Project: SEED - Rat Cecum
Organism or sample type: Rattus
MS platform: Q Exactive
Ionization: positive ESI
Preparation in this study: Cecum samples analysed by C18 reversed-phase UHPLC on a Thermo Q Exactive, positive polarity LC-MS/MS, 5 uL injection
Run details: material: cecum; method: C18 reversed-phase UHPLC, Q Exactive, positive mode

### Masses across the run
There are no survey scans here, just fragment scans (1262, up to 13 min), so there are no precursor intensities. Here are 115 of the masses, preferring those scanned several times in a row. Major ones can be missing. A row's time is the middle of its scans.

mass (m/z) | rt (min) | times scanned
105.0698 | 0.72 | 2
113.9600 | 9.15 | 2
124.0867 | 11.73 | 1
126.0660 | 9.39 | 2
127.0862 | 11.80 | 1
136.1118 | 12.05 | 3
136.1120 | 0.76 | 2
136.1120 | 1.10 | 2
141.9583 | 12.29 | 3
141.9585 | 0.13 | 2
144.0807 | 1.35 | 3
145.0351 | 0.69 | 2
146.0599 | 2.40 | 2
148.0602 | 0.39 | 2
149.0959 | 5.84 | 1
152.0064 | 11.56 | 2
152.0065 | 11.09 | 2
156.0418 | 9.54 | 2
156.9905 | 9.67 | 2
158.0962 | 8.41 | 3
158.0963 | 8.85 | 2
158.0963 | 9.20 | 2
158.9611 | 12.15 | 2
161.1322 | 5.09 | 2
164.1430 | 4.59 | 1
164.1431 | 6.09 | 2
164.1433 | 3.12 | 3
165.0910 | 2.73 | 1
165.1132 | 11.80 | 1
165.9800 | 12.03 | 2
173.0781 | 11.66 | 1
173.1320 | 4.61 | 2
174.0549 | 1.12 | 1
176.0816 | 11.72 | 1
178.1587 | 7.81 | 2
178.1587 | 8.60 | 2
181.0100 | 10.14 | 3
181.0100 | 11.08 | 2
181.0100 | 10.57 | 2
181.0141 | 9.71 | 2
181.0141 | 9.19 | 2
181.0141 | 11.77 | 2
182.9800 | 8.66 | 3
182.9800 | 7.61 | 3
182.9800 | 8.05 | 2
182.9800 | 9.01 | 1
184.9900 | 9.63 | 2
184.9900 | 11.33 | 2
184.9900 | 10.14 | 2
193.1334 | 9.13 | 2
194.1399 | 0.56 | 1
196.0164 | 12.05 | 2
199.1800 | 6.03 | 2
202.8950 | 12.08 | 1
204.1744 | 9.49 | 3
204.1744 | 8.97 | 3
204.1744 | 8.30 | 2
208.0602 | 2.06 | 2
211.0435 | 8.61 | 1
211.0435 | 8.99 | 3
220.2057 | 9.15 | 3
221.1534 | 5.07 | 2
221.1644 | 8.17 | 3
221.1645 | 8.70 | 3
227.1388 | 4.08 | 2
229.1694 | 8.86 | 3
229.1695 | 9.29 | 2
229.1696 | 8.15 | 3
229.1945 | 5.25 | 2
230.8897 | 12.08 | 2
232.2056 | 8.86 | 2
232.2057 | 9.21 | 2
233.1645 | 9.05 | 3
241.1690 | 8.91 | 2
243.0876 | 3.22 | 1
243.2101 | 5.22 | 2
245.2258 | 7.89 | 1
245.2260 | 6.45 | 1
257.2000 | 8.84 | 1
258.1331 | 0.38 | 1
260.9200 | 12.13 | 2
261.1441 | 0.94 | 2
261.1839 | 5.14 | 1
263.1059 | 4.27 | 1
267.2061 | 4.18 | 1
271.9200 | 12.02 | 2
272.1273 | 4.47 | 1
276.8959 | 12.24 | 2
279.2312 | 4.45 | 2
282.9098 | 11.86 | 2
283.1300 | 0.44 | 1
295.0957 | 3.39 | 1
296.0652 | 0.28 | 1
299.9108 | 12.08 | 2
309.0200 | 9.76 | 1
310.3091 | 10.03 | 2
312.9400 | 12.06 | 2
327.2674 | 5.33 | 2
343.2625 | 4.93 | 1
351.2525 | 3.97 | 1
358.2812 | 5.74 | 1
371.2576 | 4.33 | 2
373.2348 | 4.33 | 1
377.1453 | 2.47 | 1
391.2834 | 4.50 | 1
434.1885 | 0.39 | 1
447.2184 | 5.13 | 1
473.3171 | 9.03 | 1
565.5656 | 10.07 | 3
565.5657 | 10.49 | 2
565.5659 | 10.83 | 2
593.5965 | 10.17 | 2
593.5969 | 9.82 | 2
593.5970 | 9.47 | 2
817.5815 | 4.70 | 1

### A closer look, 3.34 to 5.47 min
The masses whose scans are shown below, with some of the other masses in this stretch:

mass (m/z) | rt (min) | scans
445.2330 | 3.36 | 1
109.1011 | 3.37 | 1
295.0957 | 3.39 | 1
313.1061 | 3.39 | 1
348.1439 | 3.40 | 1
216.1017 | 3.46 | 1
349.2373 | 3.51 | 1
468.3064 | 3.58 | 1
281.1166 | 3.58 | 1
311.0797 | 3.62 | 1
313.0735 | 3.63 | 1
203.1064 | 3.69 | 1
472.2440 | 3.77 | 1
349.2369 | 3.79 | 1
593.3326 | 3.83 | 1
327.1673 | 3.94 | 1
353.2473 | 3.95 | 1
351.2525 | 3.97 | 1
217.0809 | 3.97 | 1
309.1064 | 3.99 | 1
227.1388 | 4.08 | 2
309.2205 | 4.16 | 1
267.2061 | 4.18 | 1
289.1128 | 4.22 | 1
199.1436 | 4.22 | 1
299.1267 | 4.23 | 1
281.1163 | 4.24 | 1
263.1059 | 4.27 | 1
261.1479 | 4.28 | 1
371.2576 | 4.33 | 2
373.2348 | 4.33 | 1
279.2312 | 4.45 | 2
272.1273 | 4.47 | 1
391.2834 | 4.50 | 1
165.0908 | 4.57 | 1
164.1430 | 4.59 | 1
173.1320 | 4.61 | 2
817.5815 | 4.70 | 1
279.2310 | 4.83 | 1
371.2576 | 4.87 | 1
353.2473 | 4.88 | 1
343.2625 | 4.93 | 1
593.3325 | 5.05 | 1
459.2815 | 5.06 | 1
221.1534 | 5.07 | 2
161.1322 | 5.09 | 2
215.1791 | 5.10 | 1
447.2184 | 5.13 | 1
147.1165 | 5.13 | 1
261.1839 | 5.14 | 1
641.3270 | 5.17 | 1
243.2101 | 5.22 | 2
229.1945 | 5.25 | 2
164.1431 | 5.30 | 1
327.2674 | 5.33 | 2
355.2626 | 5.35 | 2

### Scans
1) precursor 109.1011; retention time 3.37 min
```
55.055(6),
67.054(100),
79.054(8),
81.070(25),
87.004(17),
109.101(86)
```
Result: Ion formula C8H13+; adduct and structure open.
Peak formulas, by exact mass: 109.101 precursor; 81.070 C6H9+ (loss of C2H4); 79.054 C6H7+ (loss of C2H6); 67.054 C5H7+ (loss of C3H6); 55.055 C4H7+ (loss of C4H6)

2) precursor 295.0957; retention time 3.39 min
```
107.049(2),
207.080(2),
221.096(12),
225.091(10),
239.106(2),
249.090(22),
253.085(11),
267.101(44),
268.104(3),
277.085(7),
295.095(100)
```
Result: Ion formula C18H15O4+; adduct and structure open.
Peak formulas, by exact mass: 295.095 precursor; 277.085 C18H13O3+ (loss of H2O); 267.101 C17H15O3+ (loss of CO); 253.085 C16H13O3+ (loss of C2H2O); 249.090 C17H13O2+ (loss of CH2O2); 239.106 C16H15O2+ (loss of C2O2); 225.091 C15H13O2+ (loss of C3H2O2); 221.096 C16H13O+ (loss of C2H2O3); 207.080 C15H11O+ (loss of C3H4O3); 107.049 C7H7O+

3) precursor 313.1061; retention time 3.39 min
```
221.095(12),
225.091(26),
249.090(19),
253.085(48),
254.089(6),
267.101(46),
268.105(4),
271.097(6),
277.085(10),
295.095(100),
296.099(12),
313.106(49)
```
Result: C18H17O5+; most likely C18H16O5 as [M+H]+. No structure assigned.
Peak formulas, by exact mass: 313.106 precursor; 295.095 C18H15O4+ (loss of H2O); 277.085 C18H13O3+ (loss of 2 H2O); 271.097 C16H15O4+ (loss of C2H2O); 267.101 C17H15O3+ (loss of CH2O2); 253.085 C16H13O3+ (loss of C2H4O2); 249.090 C17H13O2+ (loss of CH2O2 + H2O); 225.091 C15H13O2+ (loss of C3H4O3); 221.095 C16H13O+ (loss of C2H4O4)

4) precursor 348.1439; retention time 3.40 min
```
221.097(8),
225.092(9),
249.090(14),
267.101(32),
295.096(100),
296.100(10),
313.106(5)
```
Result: C18H22NO6+; most likely C18H18O6 as [M+NH4]+. No structure assigned.
Peak formulas, by exact mass: 313.106 C18H17O5+ (loss of H2O + NH3); 295.096 C18H15O4+ (loss of 2 H2O + NH3); 267.101 C17H15O3+; 249.090 C17H13O2+
Possible structures for C18H18O6 [M+NH4]+ (probability): O=C(O)CCc1ccc(O)c(-c2cc(CCC(=O)O)ccc2O)c1 9%; 2,2-bis(3-hydroxyphenyl)hexanedioic acid, O=C(O)CCCC(C(=O)O)(c1cccc(O)c1)c1cccc(O)c1 4%; O=C(O)CCc1cccc(O)c1-c1c(O)cccc1CCC(=O)O (in silico) 3%; none of these 84%

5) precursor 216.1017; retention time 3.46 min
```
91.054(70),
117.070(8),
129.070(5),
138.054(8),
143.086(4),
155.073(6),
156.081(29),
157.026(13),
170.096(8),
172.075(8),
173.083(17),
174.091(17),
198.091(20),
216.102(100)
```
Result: Ion formula C13H14NO2+; adduct and structure open.
Peak formulas, by exact mass: 216.102 precursor; 198.091 C13H12NO+ (loss of H2O); 174.091 C11H12NO+ (loss of C2H2O); 173.083 C11H11NO+•; 172.075 C11H10NO+ (loss of C2H4O); 170.096 C12H12N+ (loss of CH2O2); 156.081 C11H10N+ (loss of C2H4O2); 143.086 C11H11+ (loss of C2H3NO2); 138.054 C7H8NO2+ (loss of C6H6); 129.070 C10H9+ (loss of C3H5NO2); 117.070 C9H9+ (loss of C4H5NO2); 91.054 C7H7+

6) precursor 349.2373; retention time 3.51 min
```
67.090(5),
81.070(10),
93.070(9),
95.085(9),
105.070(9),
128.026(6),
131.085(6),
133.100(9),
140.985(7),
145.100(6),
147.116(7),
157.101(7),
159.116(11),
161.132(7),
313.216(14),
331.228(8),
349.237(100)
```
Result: Ion formula C21H33O4+; adduct and structure open. Class: Steroids and steroid derivatives.
Peak formulas, by exact mass: 349.237 precursor; 313.216 C21H29O2+ (loss of 2 H2O); 161.132 C12H17+; 159.116 C12H15+; 157.101 C12H13+; 147.116 C11H15+; 145.100 C11H13+; 133.100 C10H13+; 131.085 C10H11+; 105.070 C8H9+; 95.085 C7H11+; 93.070 C7H9+; 81.070 C6H9+

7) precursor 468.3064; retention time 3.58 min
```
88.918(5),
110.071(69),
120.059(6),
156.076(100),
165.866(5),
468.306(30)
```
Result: Ion formula C24H42N3O6+; adduct and structure open. Class: Carboxylic acids and derivatives.
Peak formulas, by exact mass: 468.306 precursor; 156.076 C6H10N3O2+; 110.071 C5H8N3+

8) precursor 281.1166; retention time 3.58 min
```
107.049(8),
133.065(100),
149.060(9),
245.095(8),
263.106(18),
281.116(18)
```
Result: Ion formula C18H17O3+; adduct and structure open. Class: Furanoid lignans.
Peak formulas, by exact mass: 281.116 precursor; 263.106 C18H15O2+ (loss of H2O); 245.095 C18H13O+ (loss of 2 H2O); 149.060 C9H9O2+; 133.065 C9H9O+; 107.049 C7H7O+

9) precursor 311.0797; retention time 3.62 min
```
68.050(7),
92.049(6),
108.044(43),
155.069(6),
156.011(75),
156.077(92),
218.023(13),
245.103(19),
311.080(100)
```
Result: [M+H]+, C12H14N4O4S, COc1cc(NS(=O)(=O)c2ccc(N)cc2)nc(OC)n1, Sulfadimethoxine [level 2] Alternative with the same formula: Sulfadoxine (COc1ncnc(NS(=O)(=O)c2ccc(N)cc2)c1OC). Belongs to Benzenoids / Benzene and substituted derivatives.
Peak formulas, by exact mass: 311.080 precursor; 245.103 C12H13N4O2+ (loss of H2O2S); 218.023 C6H8N3O4S+ (loss of C6H7N); 156.077 C6H10N3O2+; 156.011 C6H6NO2S+; 108.044 C6H6NO+; 92.049 C6H6N+

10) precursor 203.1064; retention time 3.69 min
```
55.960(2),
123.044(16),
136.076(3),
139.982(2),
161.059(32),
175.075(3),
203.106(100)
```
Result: Ion formula C13H15O2+; adduct and structure open.
Peak formulas, by exact mass: 203.106 precursor; 175.075 C11H11O2+ (loss of C2H4); 161.059 C10H9O2+ (loss of C3H6); 123.044 C7H7O2+ (loss of C6H8)
Possible structures for C13H16O3 [M+H-H2O]+ (probability): spiro[3,4-dihydrochromene-2,1'-cyclopentane]-4,7-diol, Oc1ccc2c(c1)OC1(CCCC1)CC2O 10%; none of these 90%

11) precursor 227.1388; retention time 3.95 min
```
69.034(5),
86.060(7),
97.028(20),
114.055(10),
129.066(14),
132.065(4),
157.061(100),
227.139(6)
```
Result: C11H19N2O3+; most likely C11H18N2O3 as [M+H]+. No structure assigned.
Peak formulas, by exact mass: 227.139 precursor; 157.061 C6H9N2O3+ (loss of C5H10); 132.065 C5H10NO3+ (loss of C6H9N); 129.066 C5H9N2O2+ (loss of C6H10O); 114.055 C5H8NO2+; 97.028 C5H5O2+; 86.060 C4H8NO+; 69.034 C4H5O+

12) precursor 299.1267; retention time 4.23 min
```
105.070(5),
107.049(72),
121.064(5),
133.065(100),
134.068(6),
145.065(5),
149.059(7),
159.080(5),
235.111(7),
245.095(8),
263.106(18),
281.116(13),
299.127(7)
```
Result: Putatively Enterolactone (C18H18O4, [M+H]+): Oc1cccc(CC2COC(=O)C2Cc2cccc(O)c2)c1.
Peak formulas, by exact mass: 299.127 precursor; 281.116 C18H17O3+ (loss of H2O); 263.106 C18H15O2+ (loss of 2 H2O); 245.095 C18H13O+ (loss of 3 H2O); 235.111 C17H15O+ (loss of CH2O2 + H2O); 159.080 C11H11O+; 149.059 C9H9O2+; 145.065 C10H9O+; 133.065 C9H9O+; 121.064 C8H9O+; 107.049 C7H7O+; 105.070 C8H9+

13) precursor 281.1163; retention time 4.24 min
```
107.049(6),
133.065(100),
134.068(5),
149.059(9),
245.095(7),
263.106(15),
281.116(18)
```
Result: Elutes with scan 12, and the two masses fit one molecule, C18H18O4, as [M+H]+ there and [M+H-H2O]+ here. So this ion is probably C18H17O3+.
Peak formulas, by exact mass: 281.116 precursor; 263.106 C18H15O2+ (loss of H2O); 245.095 C18H13O+ (loss of 2 H2O); 149.059 C9H9O2+; 133.065 C9H9O+; 107.049 C7H7O+

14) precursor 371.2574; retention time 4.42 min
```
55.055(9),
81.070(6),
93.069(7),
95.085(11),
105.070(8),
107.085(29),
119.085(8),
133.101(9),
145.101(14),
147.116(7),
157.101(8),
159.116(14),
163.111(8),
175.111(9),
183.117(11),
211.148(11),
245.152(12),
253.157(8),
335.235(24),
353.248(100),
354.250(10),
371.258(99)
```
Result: Ion formula C24H35O3+; adduct and structure open. Class: Steroids and steroid derivatives.
Peak formulas, by exact mass: 371.258 precursor; 353.248 C24H33O2+ (loss of H2O); 335.235 C24H31O+ (loss of 2 H2O); 211.148 C16H19+; 183.117 C14H15+; 175.111 C12H15O+; 163.111 C11H15O+; 159.116 C12H15+; 157.101 C12H13+; 147.116 C11H15+; 145.101 C11H13+; 133.101 C10H13+; 119.085 C9H11+; 107.085 C8H11+; 105.070 C8H9+; 95.085 C7H11+; 93.069 C7H9+; 81.070 C6H9+; 55.055 C4H7+

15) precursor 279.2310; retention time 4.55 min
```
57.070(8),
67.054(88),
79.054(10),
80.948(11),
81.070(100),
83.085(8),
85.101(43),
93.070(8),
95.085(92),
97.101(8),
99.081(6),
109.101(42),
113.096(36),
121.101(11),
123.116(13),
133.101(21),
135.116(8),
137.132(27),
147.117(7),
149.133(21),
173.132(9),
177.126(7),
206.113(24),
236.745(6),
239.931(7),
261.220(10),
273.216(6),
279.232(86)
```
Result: Ion formula C18H31O2+; adduct and structure open. Class: Fatty Acyls.
Peak formulas, by exact mass: 279.232 precursor; 177.126 C12H17O+; 149.133 C11H17+; 147.117 C11H15+; 137.132 C10H17+; 135.116 C10H15+; 133.101 C10H13+; 123.116 C9H15+; 121.101 C9H13+; 113.096 C7H13O+; 109.101 C8H13+; 99.081 C6H11O+; 97.101 C7H13+; 95.085 C7H11+; 93.070 C7H9+; 85.101 C6H13+; 83.085 C6H11+; 81.070 C6H9+; 79.054 C6H7+; 67.054 C5H7+; 57.070 C4H9+

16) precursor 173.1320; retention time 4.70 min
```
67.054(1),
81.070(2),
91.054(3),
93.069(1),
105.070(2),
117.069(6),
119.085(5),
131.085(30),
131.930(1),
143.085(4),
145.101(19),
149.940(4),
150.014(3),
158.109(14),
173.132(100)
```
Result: Ion formula C13H17+; adduct and structure open.
Peak formulas, by exact mass: 173.132 precursor; 158.109 C12H14+•; 145.101 C11H13+ (loss of C2H4); 143.085 C11H11+ (loss of C2H6); 131.085 C10H11+ (loss of C3H6); 119.085 C9H11+ (loss of C4H6); 117.069 C9H9+ (loss of C4H8); 105.070 C8H9+ (loss of C5H8); 93.069 C7H9+ (loss of C6H8); 91.054 C7H7+ (loss of C6H10); 81.070 C6H9+ (loss of C7H8); 67.054 C5H7+
Possible structures (probability): 4,6,7-trimethyl-1,2,3,4-tetrahydronaphthalen-1-ol, Cc1cc2c(cc1C)C(O)CCC2C as [M+H-H2O]+ 10%; 2,2,4,7-tetramethyl-1,3-dihydroinden-1-ol, Cc1ccc(C)c2c1CC(C)(C)C2O as [M+H-H2O]+ 4%; 1,1,6-Trimethyl-1,2-dihydronaphthalene, Cc1ccc2c(c1)C=CCC2(C)C as [M+H]+ 3%; none of these 83%

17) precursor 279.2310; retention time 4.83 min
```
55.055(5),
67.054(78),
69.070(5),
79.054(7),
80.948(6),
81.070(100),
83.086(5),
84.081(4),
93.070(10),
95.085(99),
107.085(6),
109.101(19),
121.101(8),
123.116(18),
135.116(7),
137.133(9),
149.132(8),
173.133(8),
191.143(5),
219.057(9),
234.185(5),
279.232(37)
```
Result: Ion formula C18H31O2+; adduct and structure open.
Peak formulas, by exact mass: 279.232 precursor; 191.143 C13H19O+ (loss of C5H12O); 149.132 C11H17+; 137.133 C10H17+; 135.116 C10H15+; 123.116 C9H15+; 121.101 C9H13+; 109.101 C8H13+; 107.085 C8H11+; 95.085 C7H11+; 93.070 C7H9+; 83.086 C6H11+; 81.070 C6H9+; 79.054 C6H7+; 69.070 C5H9+; 67.054 C5H7+; 55.055 C4H7+

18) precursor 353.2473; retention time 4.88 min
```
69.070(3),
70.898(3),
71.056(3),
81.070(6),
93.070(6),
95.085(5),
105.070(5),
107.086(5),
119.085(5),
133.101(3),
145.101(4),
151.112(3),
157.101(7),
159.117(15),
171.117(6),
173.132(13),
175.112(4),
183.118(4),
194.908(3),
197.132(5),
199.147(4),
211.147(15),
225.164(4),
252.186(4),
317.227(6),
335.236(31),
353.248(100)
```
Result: Ion formula probably C24H33O2+.
Peak formulas, by exact mass: 353.248 precursor; 335.236 C24H31O+ (loss of H2O); 252.186 C19H24+•; 225.164 C17H21+; 211.147 C16H19+; 199.147 C15H19+; 197.132 C15H17+; 183.118 C14H15+; 175.112 C12H15O+; 173.132 C13H17+; 171.117 C13H15+; 159.117 C12H15+; 157.101 C12H13+; 151.112 C10H15O+; 145.101 C11H13+; 133.101 C10H13+; 119.085 C9H11+; 107.086 C8H11+; 105.070 C8H9+; 95.085 C7H11+; 93.070 C7H9+; 81.070 C6H9+; 69.070 C5H9+

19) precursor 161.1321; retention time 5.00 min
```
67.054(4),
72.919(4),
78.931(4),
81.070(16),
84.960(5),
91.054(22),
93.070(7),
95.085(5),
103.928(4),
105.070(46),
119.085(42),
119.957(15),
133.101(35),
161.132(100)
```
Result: Ion formula C12H17+; adduct and structure open.
Peak formulas, by exact mass: 161.132 precursor; 133.101 C10H13+ (loss of C2H4); 119.085 C9H11+ (loss of C3H6); 105.070 C8H9+ (loss of C4H8); 95.085 C7H11+ (loss of C5H6); 93.070 C7H9+ (loss of C5H8); 91.054 C7H7+ (loss of C5H10); 81.070 C6H9+ (loss of C6H8); 67.054 C5H7+ (loss of C7H10)

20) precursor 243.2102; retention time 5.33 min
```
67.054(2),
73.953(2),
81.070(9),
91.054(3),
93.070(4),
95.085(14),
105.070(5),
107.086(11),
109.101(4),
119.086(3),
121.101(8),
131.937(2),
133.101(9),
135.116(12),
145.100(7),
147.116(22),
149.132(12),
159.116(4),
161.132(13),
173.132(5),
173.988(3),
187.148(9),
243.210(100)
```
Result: Ion formula C18H27+; adduct and structure open.
Peak formulas, by exact mass: 243.210 precursor; 187.148 C14H19+ (loss of C4H8); 173.132 C13H17+ (loss of C5H10); 161.132 C12H17+ (loss of C6H10); 159.116 C12H15+ (loss of C6H12); 149.132 C11H17+ (loss of C7H10); 147.116 C11H15+ (loss of C7H12); 145.100 C11H13+ (loss of C7H14); 135.116 C10H15+; 133.101 C10H13+; 121.101 C9H13+; 119.086 C9H11+; 109.101 C8H13+; 107.086 C8H11+; 105.070 C8H9+; 95.085 C7H11+; 93.070 C7H9+; 91.054 C7H7+; 81.070 C6H9+; 67.054 C5H7+

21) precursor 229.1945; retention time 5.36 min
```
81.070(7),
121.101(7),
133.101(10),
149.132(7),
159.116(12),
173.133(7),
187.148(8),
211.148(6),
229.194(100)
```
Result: Ion formula C17H25+; adduct and structure open.
Peak formulas, by exact mass: 229.194 precursor; 187.148 C14H19+ (loss of C3H6); 173.133 C13H17+ (loss of C4H8); 159.116 C12H15+ (loss of C5H10); 149.132 C11H17+ (loss of C6H8); 133.101 C10H13+ (loss of C7H12); 121.101 C9H13+; 81.070 C6H9+
Possible structures for C17H24 [M+H]+ (probability): CC12CC3C4CC5(C)CC36CC(C5)(C4C1)C6C2 9%; CC=CC=CC#CC=CC=CCCCCCC (in silico) 4%; CC1CC2C3C45CCC36C4CC(C5)C2(C)C6C1 4%; C=C1CC2C=CC3(CC(C)CC13)C1C2C1(C)C 4%; none of these 79%

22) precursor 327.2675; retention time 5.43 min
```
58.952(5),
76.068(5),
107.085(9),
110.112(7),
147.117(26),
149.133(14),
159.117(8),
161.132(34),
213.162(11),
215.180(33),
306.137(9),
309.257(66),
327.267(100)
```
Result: Ion formula C23H35O+; adduct and structure open. Class: Steroids and steroid derivatives.
Peak formulas, by exact mass: 327.267 precursor; 309.257 C23H33+ (loss of H2O); 215.180 C16H23+; 213.162 C16H21+; 161.132 C12H17+; 159.117 C12H15+; 149.133 C11H17+; 147.117 C11H15+; 107.085 C8H11+
Possible structures (probability): C=C1C=CCC23CCC4C(CCC5CC(O)CCC54C)C2CCC13 as [M+H]+ 17%; C#CC(C)C1CCC2C3CC=C4CC(O)CCC4(C)C3CCC12C as [M+H]+ 9%; CC1CC(O)CC2CCC3=C4CCC5CCCCC5C4=CCC3C12 as [M+H]+ 5%; C=C=CC(O)C1CCC2C3CCC4CC(O)CCC4(C)C3CCC12C as [M+H-H2O]+ 4%; none of these 65%

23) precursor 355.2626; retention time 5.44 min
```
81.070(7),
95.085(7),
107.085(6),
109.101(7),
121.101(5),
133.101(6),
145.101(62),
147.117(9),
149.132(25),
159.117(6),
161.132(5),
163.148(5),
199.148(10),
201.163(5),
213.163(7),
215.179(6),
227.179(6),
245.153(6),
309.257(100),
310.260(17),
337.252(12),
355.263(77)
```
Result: Ion formula C24H35O2+; adduct and structure open. Class: Steroids and steroid derivatives.
Peak formulas, by exact mass: 355.263 precursor; 337.252 C24H33O+ (loss of H2O); 309.257 C23H33+ (loss of CH2O2); 245.153 C16H21O2+; 227.179 C17H23+; 215.179 C16H23+; 213.163 C16H21+; 201.163 C15H21+; 199.148 C15H19+; 163.148 C12H19+; 161.132 C12H17+; 159.117 C12H15+; 149.132 C11H17+; 147.117 C11H15+; 145.101 C11H13+; 133.101 C10H13+; 121.101 C9H13+; 109.101 C8H13+; 107.085 C8H11+; 95.085 C7H11+; 81.070 C6H9+

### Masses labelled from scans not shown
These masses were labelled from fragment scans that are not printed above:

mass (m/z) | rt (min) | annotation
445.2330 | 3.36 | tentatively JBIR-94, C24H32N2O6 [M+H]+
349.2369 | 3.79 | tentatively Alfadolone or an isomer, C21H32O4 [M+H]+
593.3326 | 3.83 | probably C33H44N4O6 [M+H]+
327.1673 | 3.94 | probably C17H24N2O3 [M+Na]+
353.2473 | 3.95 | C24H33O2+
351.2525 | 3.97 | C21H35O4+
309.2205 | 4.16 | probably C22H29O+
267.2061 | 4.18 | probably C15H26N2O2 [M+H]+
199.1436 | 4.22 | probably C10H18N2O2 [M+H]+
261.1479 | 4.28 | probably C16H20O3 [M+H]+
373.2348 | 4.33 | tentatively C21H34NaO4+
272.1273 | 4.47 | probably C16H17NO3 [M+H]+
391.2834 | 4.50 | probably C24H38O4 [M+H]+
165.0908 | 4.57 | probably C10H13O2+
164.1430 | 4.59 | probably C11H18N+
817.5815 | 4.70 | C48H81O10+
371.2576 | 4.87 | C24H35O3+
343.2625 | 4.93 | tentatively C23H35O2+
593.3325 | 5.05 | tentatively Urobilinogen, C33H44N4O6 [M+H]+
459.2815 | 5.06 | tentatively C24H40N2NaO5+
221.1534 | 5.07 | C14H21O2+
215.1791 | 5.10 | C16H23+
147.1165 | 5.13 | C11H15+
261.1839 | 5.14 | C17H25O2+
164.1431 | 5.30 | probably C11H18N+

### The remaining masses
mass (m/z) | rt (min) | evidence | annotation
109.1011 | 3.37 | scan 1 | C8H13+
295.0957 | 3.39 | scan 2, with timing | probably [M+H-H2O]+ of the molecule that gives 313.1061 (C18H16O5)
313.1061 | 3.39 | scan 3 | probably C18H16O5 [M+H]+
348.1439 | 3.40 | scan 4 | probably C18H18O6 [M+NH4]+
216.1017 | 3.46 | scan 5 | C13H14NO2+
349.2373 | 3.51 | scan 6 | C21H33O4+
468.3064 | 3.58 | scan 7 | C24H42N3O6+
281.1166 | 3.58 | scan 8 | C18H17O3+
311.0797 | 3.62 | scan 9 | putatively Sulfadimethoxine or an isomer, C12H14N4O4S [M+H]+, often an added standard
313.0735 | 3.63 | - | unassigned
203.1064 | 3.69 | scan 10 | C13H15O2+
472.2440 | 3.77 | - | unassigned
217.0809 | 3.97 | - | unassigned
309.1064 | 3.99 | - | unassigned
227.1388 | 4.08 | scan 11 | probably C11H18N2O3 [M+H]+
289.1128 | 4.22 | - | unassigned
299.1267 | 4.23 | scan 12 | putatively Enterolactone, C18H18O4 [M+H]+
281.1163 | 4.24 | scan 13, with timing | probably [M+H-H2O]+ of the molecule that gives 299.1267 (putatively Enterolactone)
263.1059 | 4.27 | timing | probably [M+H-2H2O]+ of the molecule that gives 299.1267 (putatively Enterolactone)
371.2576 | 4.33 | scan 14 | C24H35O3+
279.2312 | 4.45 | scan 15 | C18H31O2+
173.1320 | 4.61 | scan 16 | C13H17+
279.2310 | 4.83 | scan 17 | C18H31O2+
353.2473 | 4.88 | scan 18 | tentatively C24H33O2+
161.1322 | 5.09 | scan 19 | C12H17+
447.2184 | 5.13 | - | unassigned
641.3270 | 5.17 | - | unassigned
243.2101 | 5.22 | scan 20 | C18H27+
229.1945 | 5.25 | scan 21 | C17H25+
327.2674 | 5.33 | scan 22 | C23H35O+
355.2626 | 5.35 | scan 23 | C24H35O2+

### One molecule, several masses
- At 3.39 min, 2 masses probably come from one molecule, C18H16O5: 313.1061 [M+H]+ and 295.0957 [M+H-H2O]+.
- At 4.23 min, 3 masses probably come from one molecule, putatively Enterolactone (C18H18O4): 299.1267 [M+H]+, 281.1163 [M+H-H2O]+ and 263.1059 [M+H-2H2O]+.